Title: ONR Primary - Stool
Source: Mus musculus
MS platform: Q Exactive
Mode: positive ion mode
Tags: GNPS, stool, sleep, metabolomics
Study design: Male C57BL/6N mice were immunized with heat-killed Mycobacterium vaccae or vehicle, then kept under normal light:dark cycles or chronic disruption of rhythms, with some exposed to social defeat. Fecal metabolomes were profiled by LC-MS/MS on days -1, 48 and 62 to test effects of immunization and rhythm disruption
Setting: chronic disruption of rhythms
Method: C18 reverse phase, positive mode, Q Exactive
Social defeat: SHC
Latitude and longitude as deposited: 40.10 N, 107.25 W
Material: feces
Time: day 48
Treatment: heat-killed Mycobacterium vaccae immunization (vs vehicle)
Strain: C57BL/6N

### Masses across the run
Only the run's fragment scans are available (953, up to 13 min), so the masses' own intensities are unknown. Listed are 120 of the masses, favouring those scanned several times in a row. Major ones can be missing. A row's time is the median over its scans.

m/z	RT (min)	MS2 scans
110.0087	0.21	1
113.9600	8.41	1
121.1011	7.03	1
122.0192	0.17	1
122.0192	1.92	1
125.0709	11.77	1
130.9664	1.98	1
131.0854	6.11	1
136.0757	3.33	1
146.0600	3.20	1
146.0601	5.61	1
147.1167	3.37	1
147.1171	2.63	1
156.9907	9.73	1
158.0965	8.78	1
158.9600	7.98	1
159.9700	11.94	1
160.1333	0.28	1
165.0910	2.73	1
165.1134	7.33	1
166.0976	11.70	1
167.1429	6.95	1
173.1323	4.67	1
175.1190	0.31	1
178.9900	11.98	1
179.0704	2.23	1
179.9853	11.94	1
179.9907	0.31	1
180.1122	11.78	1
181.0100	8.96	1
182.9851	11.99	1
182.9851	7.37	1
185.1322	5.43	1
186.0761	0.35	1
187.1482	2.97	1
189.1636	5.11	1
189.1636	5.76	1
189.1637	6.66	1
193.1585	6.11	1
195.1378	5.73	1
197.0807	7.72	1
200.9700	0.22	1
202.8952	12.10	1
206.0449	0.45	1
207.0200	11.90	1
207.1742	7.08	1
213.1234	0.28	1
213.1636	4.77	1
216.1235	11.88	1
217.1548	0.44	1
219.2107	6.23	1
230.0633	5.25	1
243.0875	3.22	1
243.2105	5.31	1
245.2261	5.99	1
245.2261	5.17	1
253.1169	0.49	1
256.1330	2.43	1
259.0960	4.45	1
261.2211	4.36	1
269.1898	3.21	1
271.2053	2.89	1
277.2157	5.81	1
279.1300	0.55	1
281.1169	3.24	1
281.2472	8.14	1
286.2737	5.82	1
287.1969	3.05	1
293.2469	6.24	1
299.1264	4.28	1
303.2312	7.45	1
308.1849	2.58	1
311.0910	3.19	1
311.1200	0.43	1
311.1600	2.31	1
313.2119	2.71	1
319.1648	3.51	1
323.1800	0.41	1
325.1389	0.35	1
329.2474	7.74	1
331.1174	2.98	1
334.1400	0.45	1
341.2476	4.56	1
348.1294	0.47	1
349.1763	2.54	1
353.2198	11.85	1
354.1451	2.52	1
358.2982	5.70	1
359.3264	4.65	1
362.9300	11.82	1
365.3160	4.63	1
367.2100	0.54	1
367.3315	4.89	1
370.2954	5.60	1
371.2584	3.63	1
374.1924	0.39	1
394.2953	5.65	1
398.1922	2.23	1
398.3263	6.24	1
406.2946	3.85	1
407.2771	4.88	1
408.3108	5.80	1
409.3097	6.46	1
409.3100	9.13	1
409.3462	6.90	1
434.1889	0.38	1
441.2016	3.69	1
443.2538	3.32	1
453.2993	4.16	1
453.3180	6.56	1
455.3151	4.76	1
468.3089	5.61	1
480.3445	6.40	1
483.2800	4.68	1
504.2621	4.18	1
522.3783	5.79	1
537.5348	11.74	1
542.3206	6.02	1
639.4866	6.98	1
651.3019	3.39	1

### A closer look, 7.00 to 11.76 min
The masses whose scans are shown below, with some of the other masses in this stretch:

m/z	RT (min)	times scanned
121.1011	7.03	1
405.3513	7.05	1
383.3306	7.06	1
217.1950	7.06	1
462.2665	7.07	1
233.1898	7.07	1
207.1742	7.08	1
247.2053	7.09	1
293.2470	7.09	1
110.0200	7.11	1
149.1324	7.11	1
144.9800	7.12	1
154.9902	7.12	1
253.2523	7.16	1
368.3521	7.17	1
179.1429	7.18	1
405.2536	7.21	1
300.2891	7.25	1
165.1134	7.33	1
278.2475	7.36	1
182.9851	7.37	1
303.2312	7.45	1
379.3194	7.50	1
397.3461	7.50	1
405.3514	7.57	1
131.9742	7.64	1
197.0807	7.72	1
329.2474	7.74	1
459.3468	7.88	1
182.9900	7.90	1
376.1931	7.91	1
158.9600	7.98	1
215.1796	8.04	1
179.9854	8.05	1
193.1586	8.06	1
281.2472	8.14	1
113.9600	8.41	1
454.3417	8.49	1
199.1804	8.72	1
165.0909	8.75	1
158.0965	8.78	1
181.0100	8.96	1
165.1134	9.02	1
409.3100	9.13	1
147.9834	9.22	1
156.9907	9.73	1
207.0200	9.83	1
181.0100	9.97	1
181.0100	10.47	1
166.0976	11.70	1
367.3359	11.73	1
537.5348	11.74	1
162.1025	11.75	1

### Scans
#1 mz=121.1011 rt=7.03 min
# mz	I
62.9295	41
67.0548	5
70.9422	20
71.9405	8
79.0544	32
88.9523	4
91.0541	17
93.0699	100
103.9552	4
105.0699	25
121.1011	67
Composition C9H13+; not identified further.
Peak formulas, by exact mass:
  67.0548 C5H7+ (C4H6 lost)
  79.0544 C6H7+ (C3H6 lost)
  91.0541 C7H7+ (C2H6 lost)
  93.0699 C7H9+ (C2H4 lost)
  105.0699 C8H9+ (CH4 lost)
  121.1011 precursor

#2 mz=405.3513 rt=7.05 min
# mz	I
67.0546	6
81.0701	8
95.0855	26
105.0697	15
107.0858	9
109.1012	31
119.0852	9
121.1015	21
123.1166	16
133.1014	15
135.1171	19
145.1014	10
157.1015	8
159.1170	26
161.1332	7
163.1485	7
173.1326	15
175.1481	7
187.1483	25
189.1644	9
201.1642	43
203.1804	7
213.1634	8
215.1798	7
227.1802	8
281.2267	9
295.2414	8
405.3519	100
Composition C30H45+; not identified further.
Peak formulas, by exact mass:
  67.0546 C5H7+
  81.0701 C6H9+
  95.0855 C7H11+
  105.0697 C8H9+
  107.0858 C8H11+
  109.1012 C8H13+
  119.0852 C9H11+
  121.1015 C9H13+
  123.1166 C9H15+
  133.1014 C10H13+
  135.1171 C10H15+
  145.1014 C11H13+
  157.1015 C12H13+
  159.1170 C12H15+
  161.1332 C12H17+
  163.1485 C12H19+
  173.1326 C13H17+
  175.1481 C13H19+
  187.1483 C14H19+
  189.1644 C14H21+
  201.1642 C15H21+
  203.1804 C15H23+
  213.1634 C16H21+ (C14H24 lost)
  215.1798 C16H23+ (C14H22 lost)
  227.1802 C17H23+ (C13H22 lost)
  281.2267 C21H29+ (C9H16 lost)
  295.2414 C22H31+ (C8H14 lost)
  405.3519 precursor

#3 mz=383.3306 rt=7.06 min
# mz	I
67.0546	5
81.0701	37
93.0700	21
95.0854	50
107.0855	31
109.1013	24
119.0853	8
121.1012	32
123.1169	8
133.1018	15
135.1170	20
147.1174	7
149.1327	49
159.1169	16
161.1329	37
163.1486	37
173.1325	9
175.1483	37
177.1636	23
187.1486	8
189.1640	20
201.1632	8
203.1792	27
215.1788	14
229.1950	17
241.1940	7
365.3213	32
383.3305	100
Composition C27H43O+; not identified further. Class: Steroids and steroid derivatives.
Peak formulas, by exact mass:
  67.0546 C5H7+
  81.0701 C6H9+
  93.0700 C7H9+
  95.0854 C7H11+
  107.0855 C8H11+
  109.1013 C8H13+
  119.0853 C9H11+
  121.1012 C9H13+
  123.1169 C9H15+
  133.1018 C10H13+
  135.1170 C10H15+
  147.1174 C11H15+
  149.1327 C11H17+
  159.1169 C12H15+
  161.1329 C12H17+
  163.1486 C12H19+
  173.1325 C13H17+
  175.1483 C13H19+
  177.1636 C13H21+
  187.1486 C14H19+ (C13H24O lost)
  189.1640 C14H21+ (C13H22O lost)
  201.1632 C15H21+ (C12H22O lost)
  203.1792 C15H23+ (C12H20O lost)
  215.1788 C16H23+ (C11H20O lost)
  229.1950 C17H25+ (C10H18O lost)
  365.3213 C27H41+ (H2O lost)
  383.3305 precursor

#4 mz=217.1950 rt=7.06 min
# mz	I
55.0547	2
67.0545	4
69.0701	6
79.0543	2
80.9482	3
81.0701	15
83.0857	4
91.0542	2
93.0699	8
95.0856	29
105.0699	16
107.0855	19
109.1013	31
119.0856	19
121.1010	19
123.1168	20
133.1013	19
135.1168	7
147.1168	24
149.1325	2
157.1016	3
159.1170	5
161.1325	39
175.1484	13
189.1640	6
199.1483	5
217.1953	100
Composition C16H25+; not identified further.
Peak formulas, by exact mass:
  55.0547 C4H7+ (C12H18 lost)
  67.0545 C5H7+ (C11H18 lost)
  69.0701 C5H9+ (C11H16 lost)
  79.0543 C6H7+ (C10H18 lost)
  81.0701 C6H9+ (C10H16 lost)
  83.0857 C6H11+ (C10H14 lost)
  91.0542 C7H7+ (C9H18 lost)
  93.0699 C7H9+ (C9H16 lost)
  95.0856 C7H11+ (C9H14 lost)
  105.0699 C8H9+ (C8H16 lost)
  107.0855 C8H11+ (C8H14 lost)
  109.1013 C8H13+ (C8H12 lost)
  119.0856 C9H11+ (C7H14 lost)
  121.1010 C9H13+ (C7H12 lost)
  123.1168 C9H15+ (C7H10 lost)
  133.1013 C10H13+ (C6H12 lost)
  135.1168 C10H15+ (C6H10 lost)
  147.1168 C11H15+ (C5H10 lost)
  149.1325 C11H17+ (C5H8 lost)
  159.1170 C12H15+ (C4H10 lost)
  161.1325 C12H17+ (C4H8 lost)
  175.1484 C13H19+ (C3H6 lost)
  189.1640 C14H21+ (C2H4 lost)
  217.1953 precursor

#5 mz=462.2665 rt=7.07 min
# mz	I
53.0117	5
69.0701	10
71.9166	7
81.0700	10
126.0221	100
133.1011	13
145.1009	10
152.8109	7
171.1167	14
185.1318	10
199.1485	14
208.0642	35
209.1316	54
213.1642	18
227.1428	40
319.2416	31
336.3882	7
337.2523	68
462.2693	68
Ion formula probably C26H40NO4S+.
Peak formulas, by exact mass:
  69.0701 C5H9+
  81.0700 C6H9+
  126.0221 C2H8NO3S+
  133.1011 C10H13+
  145.1009 C11H13+
  171.1167 C13H15+
  185.1318 C14H17+
  199.1485 C15H19+
  208.0642 C7H14NO4S+
  209.1316 C16H17+
  213.1642 C16H21+
  227.1428 C16H19O+
  319.2416 C24H31+
  337.2523 C24H33O+ (C2H7NO3S lost)
  462.2693 precursor

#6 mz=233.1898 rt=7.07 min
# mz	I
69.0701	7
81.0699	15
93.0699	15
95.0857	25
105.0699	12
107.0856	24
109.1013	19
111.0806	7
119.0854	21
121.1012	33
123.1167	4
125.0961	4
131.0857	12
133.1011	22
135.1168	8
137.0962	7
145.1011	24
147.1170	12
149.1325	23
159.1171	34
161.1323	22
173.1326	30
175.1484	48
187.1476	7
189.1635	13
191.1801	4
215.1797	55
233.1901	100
Composition C16H25O+; not identified further.
Peak formulas, by exact mass:
  69.0701 C5H9+ (C11H16O lost)
  81.0699 C6H9+ (C10H16O lost)
  93.0699 C7H9+ (C9H16O lost)
  95.0857 C7H11+ (C9H14O lost)
  105.0699 C8H9+ (C8H16O lost)
  107.0856 C8H11+ (C8H14O lost)
  109.1013 C8H13+ (C8H12O lost)
  111.0806 C7H11O+ (C9H14 lost)
  119.0854 C9H11+ (C7H14O lost)
  121.1012 C9H13+ (C7H12O lost)
  123.1167 C9H15+ (C7H10O lost)
  125.0961 C8H13O+ (C8H12 lost)
  131.0857 C10H11+ (C6H14O lost)
  133.1011 C10H13+ (C6H12O lost)
  135.1168 C10H15+ (C6H10O lost)
  137.0962 C9H13O+ (C7H12 lost)
  145.1011 C11H13+ (C5H12O lost)
  147.1170 C11H15+ (C5H10O lost)
  149.1325 C11H17+ (C5H8O lost)
  159.1171 C12H15+ (C4H10O lost)
  161.1323 C12H17+ (C4H8O lost)
  173.1326 C13H17+ (C3H8O lost)
  175.1484 C13H19+ (C3H6O lost)
  187.1476 C14H19+ (C2H6O lost)
  189.1635 C14H21+ (C2H4O lost)
  191.1801 C14H23+ (C2H2O lost)
  215.1797 C16H23+ (H2O lost)
  233.1901 precursor

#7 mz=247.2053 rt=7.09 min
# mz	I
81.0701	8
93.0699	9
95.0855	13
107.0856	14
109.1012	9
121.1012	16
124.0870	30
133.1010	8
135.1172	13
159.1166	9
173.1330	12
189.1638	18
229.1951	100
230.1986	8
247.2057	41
Composition C17H27O+; not identified further.
Peak formulas, by exact mass:
  81.0701 C6H9+ (C11H18O lost)
  93.0699 C7H9+ (C10H18O lost)
  95.0855 C7H11+ (C10H16O lost)
  107.0856 C8H11+ (C9H16O lost)
  109.1012 C8H13+ (C9H14O lost)
  121.1012 C9H13+ (C8H14O lost)
  133.1010 C10H13+ (C7H14O lost)
  135.1172 C10H15+ (C7H12O lost)
  159.1166 C12H15+ (C5H12O lost)
  173.1330 C13H17+ (C4H10O lost)
  189.1638 C14H21+ (C3H6O lost)
  229.1951 C17H25+ (H2O lost)
  247.2057 precursor
Chance of each structure for C17H26O [M+H]+:
  CC(=O)CC1(C)C2CC3(CC=C2C)C(C)CCC13 13%
  CCC=CCC=CCC=CCC=CCCC(C)=O (in silico) 3%
  not listed 84%

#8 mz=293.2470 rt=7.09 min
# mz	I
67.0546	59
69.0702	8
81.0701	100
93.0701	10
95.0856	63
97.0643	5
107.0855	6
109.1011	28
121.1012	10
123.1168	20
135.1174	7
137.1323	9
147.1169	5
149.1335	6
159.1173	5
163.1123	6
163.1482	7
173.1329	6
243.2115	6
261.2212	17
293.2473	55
Likely the lipid FA 18:3 methyl ester (C19H32O2, [M+H]+).
Peak formulas, by exact mass:
  67.0546 C5H7+
  69.0702 C5H9+
  81.0701 C6H9+
  93.0701 C7H9+
  95.0856 C7H11+ (C12H22O2 lost)
  97.0643 C6H9O+ (C13H24O lost)
  107.0855 C8H11+ (C11H22O2 lost)
  109.1011 C8H13+ (C11H20O2 lost)
  121.1012 C9H13+ (C10H20O2 lost)
  123.1168 C9H15+ (C10H18O2 lost)
  135.1174 C10H15+ (C9H18O2 lost)
  137.1323 C10H17+ (C9H16O2 lost)
  147.1169 C11H15+ (C8H18O2 lost)
  149.1335 C11H17+ (C8H16O2 lost)
  159.1173 C12H15+
  163.1123 C11H15O+ (C8H18O lost)
  163.1482 C12H19+ (C7H14O2 lost)
  243.2115 C18H27+
  261.2212 C18H29O+ (CH4O lost)
  293.2473 precursor

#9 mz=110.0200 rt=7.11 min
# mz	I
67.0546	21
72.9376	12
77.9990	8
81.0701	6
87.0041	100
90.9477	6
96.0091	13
No formula scored well. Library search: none.

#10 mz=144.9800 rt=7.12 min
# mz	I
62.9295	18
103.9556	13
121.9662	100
Likely inorganic or metal-containing ion. This scan alone may not settle the call.

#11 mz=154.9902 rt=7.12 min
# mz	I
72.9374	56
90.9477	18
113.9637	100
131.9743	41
Likely inorganic or metal-containing ion.

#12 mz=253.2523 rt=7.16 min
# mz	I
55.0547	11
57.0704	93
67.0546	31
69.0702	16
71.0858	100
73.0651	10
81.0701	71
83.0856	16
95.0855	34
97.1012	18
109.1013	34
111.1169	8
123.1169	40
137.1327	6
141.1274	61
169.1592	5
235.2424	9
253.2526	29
Composition C17H33O+; not identified further. Class: Fatty Acyls.
Peak formulas, by exact mass:
  55.0547 C4H7+ (C13H26O lost)
  57.0704 C4H9+ (C13H24O lost)
  67.0546 C5H7+ (C12H26O lost)
  69.0702 C5H9+ (C12H24O lost)
  71.0858 C5H11+ (C12H22O lost)
  73.0651 C4H9O+ (C13H24 lost)
  81.0701 C6H9+ (C11H24O lost)
  83.0856 C6H11+ (C11H22O lost)
  95.0855 C7H11+ (C10H22O lost)
  97.1012 C7H13+ (C10H20O lost)
  109.1013 C8H13+ (C9H20O lost)
  111.1169 C8H15+ (C9H18O lost)
  123.1169 C9H15+ (C8H18O lost)
  137.1327 C10H17+ (C7H16O lost)
  141.1274 C9H17O+ (C8H16 lost)
  169.1592 C11H21O+ (C6H12 lost)
  235.2424 C17H31+ (H2O lost)
  253.2526 precursor

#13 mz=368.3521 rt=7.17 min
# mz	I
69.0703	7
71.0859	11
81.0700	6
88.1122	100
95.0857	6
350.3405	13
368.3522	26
C23H46NO2+; most likely C23H45NO2 as [M+H]+. No structure assigned. Class: Fatty Acyls.
Peak formulas, by exact mass:
  69.0703 C5H9+
  71.0859 C5H11+
  81.0700 C6H9+
  88.1122 C5H14N+
  95.0857 C7H11+
  350.3405 C23H44NO+ (H2O lost)
  368.3522 precursor

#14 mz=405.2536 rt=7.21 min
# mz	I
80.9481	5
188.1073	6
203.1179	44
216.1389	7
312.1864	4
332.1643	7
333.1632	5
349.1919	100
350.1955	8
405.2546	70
C26H33N2O2+; most likely C26H32N2O2 as [M+H]+. No structure assigned.
Peak formulas, by exact mass:
  188.1073 C12H14NO+
  203.1179 C12H15N2O+
  216.1389 C14H18NO+ (C12H15NO lost)
  332.1643 C22H22NO2+ (C4H11N lost)
  349.1919 C22H25N2O2+ (C4H8 lost)
  405.2546 precursor

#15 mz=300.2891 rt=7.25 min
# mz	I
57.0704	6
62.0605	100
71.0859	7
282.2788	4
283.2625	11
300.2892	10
Palmitoylethanolamide, C18H37NO2, [M+H]+, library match (level 2). SMILES CCCCCCCCCCCCCCCC(=O)NCCO Lipid shorthand: NAE 16:0. Chain isomers are possible. Class: Organic acids and derivatives / Carboximidic acids and derivatives.
Peak formulas, by exact mass:
  57.0704 C4H9+
  62.0605 C2H8NO+
  71.0859 C5H11+
  282.2788 C18H36NO+ (H2O lost)
  283.2625 C18H35O2+ (NH3 lost)
  300.2892 precursor

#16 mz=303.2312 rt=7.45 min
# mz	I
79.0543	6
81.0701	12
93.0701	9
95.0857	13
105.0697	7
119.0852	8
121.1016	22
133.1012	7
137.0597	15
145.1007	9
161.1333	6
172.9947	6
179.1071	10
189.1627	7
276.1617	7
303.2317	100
Composition C20H31O2+; not identified further. Class: Prenol lipids.
Peak formulas, by exact mass:
  79.0543 C6H7+
  81.0701 C6H9+
  93.0701 C7H9+
  95.0857 C7H11+
  105.0697 C8H9+ (C12H22O2 lost)
  119.0852 C9H11+ (C11H20O2 lost)
  121.1016 C9H13+ (C11H18O2 lost)
  133.1012 C10H13+ (C10H18O2 lost)
  137.0597 C8H9O2+ (C12H22 lost)
  145.1007 C11H13+ (C9H18O2 lost)
  161.1333 C12H17+ (C8H14O2 lost)
  179.1071 C11H15O2+ (C9H16 lost)
  303.2317 precursor

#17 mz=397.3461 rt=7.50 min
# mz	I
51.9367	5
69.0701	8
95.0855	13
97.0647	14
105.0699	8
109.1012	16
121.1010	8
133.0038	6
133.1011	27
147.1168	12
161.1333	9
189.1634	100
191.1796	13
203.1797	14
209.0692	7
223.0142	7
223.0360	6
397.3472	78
Composition C28H45O+; not identified further.
Peak formulas, by exact mass:
  69.0701 C5H9+
  95.0855 C7H11+
  97.0647 C6H9O+
  105.0699 C8H9+
  109.1012 C8H13+
  121.1010 C9H13+
  133.1011 C10H13+
  147.1168 C11H15+
  161.1333 C12H17+
  189.1634 C14H21+
  191.1796 C14H23+
  203.1797 C15H23+ (C13H22O lost)
  397.3472 precursor

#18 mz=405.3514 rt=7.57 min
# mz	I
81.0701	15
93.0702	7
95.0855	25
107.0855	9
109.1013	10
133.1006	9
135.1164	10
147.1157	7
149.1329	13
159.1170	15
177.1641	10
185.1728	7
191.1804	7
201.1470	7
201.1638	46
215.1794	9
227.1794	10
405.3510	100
Composition C30H45+; not identified further.
Peak formulas, by exact mass:
  81.0701 C6H9+
  93.0702 C7H9+
  95.0855 C7H11+
  107.0855 C8H11+
  109.1013 C8H13+
  133.1006 C10H13+
  135.1164 C10H15+
  149.1329 C11H17+
  159.1170 C12H15+
  177.1641 C13H21+
  191.1804 C14H23+
  201.1638 C15H21+
  215.1794 C16H23+ (C14H22 lost)
  227.1794 C17H23+ (C13H22 lost)
  405.3510 precursor

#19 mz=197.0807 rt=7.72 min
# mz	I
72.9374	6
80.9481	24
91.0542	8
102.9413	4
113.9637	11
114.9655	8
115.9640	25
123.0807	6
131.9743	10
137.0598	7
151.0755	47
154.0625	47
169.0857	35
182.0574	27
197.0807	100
C10H13O4+; most likely C10H12O4 as [M+H]+. No structure assigned.
Peak formulas, by exact mass:
  91.0542 C7H7+ (C3H6O4 lost)
  123.0807 C8H11O+ (C2H2O3 lost)
  137.0598 C8H9O2+ (C2H4O2 lost)
  151.0755 C9H11O2+ (CH2O2 lost)
  154.0625 C8H10O3+•
  169.0857 C9H13O3+ (CO lost)
  182.0574 C9H10O4+•
  197.0807 precursor
Chance of each structure for C10H12O4 [M+H]+:
  4,5-dimethoxy-3,6-dimethylcyclohexa-3,5-diene-1,2-dione, COC1=C(C)C(=O)C(=O)C(C)=C1OC 6%
  Aurantiogliocladin, COC1=C(OC)C(=O)C(C)=C(C)C1=O 6%
  not listed 88%

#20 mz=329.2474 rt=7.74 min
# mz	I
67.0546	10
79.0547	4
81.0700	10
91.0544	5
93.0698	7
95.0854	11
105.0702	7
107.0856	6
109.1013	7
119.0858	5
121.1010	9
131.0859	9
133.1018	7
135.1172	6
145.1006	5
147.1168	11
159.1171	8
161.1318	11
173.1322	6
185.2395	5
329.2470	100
Composition C22H33O2+; not identified further. Class: Fatty Acyls.
Peak formulas, by exact mass:
  67.0546 C5H7+
  79.0547 C6H7+
  81.0700 C6H9+
  91.0544 C7H7+
  93.0698 C7H9+
  95.0854 C7H11+
  105.0702 C8H9+
  107.0856 C8H11+
  109.1013 C8H13+
  119.0858 C9H11+
  121.1010 C9H13+
  131.0859 C10H11+ (C12H22O2 lost)
  133.1018 C10H13+ (C12H20O2 lost)
  135.1172 C10H15+ (C12H18O2 lost)
  145.1006 C11H13+ (C11H20O2 lost)
  147.1168 C11H15+ (C11H18O2 lost)
  159.1171 C12H15+ (C10H18O2 lost)
  161.1318 C12H17+ (C10H16O2 lost)
  173.1322 C13H17+ (C9H16O2 lost)
  329.2470 precursor

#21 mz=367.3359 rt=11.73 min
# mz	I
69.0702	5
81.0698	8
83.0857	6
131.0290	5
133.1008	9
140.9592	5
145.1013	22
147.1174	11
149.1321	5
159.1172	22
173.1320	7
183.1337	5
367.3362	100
C27H43+; most likely C27H46O2 as [M+H-2H2O]+. No structure assigned. Class: Steroids and steroid derivatives.
Peak formulas, by exact mass:
  69.0702 C5H9+
  81.0698 C6H9+
  83.0857 C6H11+
  133.1008 C10H13+
  145.1013 C11H13+
  147.1174 C11H15+
  149.1321 C11H17+
  159.1172 C12H15+
  173.1320 C13H17+ (C14H26 lost)
  367.3362 precursor
Chance of each structure:
  7alpha-Hydroxycholesterol, CC(C)CCCC(C)C1CCC2C3C(O)C=C4CC(O)CCC4(C)C3CCC12C as [M+H-2H2O]+ 23%
  4beta-hydroxy-cholesterol (LMST01010014), CC(C)CCCC(C)C1CCC2C3CC=C4C(O)C(O)CCC4(C)C3CCC12C as [M+H-2H2O]+ 9%
  20S-Hydroxycholesterol, CC(C)CCCC(C)(O)C1CCC2C3CC=C4CC(O)CCC4(C)C3CCC21C as [M+H-2H2O]+ 6%
  Previtamin D3, CC1=C(C=CC2=CCCC3(C)C2CCC3C(C)CCCC(C)C)CC(O)CC1 as [M+H-H2O]+ 4%
  CC(C)CCCC(C)C1CCC2C3CC=C4CC(O)CCC4(C)C3C(O)CC12C as [M+H-2H2O]+ 4%
  not listed 54%

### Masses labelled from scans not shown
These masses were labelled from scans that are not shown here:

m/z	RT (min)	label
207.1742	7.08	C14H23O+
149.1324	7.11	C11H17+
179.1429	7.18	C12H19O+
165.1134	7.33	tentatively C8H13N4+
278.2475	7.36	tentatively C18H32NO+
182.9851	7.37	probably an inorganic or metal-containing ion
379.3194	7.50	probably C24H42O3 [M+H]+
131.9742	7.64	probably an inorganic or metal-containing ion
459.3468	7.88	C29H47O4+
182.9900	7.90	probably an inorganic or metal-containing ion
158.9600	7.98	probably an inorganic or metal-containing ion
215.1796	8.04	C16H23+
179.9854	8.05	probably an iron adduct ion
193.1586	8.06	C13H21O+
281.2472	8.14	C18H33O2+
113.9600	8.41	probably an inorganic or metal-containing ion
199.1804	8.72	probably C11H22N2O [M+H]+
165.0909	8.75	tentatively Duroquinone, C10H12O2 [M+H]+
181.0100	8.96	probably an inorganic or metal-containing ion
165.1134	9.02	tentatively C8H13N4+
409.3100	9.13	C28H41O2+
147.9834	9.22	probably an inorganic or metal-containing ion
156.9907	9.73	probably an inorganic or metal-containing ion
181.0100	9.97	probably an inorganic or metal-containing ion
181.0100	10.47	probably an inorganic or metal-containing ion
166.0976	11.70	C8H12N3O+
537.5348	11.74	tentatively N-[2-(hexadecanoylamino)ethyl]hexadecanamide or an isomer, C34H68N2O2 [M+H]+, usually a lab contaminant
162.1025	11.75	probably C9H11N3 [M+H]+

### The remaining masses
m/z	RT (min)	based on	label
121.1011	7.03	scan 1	C9H13+
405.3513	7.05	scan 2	C30H45+
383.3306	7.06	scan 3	C27H43O+
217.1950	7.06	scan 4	C16H25+
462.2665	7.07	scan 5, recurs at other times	tentatively C26H40NO4S+ (perhaps background, or a peak's tail)
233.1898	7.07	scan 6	C16H25O+
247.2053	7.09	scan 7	C17H27O+
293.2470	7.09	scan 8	likely FA 18:3 methyl ester, C19H32O2 [M+H]+
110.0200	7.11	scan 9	not assigned
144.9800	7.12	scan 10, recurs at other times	probably an inorganic or metal-containing ion (perhaps background, or a peak's tail)
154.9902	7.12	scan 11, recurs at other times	probably an inorganic or metal-containing ion (perhaps background, or a peak's tail)
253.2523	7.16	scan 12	C17H33O+
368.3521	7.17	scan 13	probably C23H45NO2 [M+H]+
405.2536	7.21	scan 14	probably C26H32N2O2 [M+H]+
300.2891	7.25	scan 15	putatively Palmitoylethanolamide or an isomer, C18H37NO2 [M+H]+
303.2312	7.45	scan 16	C20H31O2+
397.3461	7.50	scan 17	C28H45O+
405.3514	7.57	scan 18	C30H45+
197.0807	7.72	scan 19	probably C10H12O4 [M+H]+
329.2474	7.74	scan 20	C22H33O2+
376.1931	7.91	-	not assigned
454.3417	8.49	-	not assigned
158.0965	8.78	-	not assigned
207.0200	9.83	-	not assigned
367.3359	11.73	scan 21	probably C27H46O2 [M+H-2H2O]+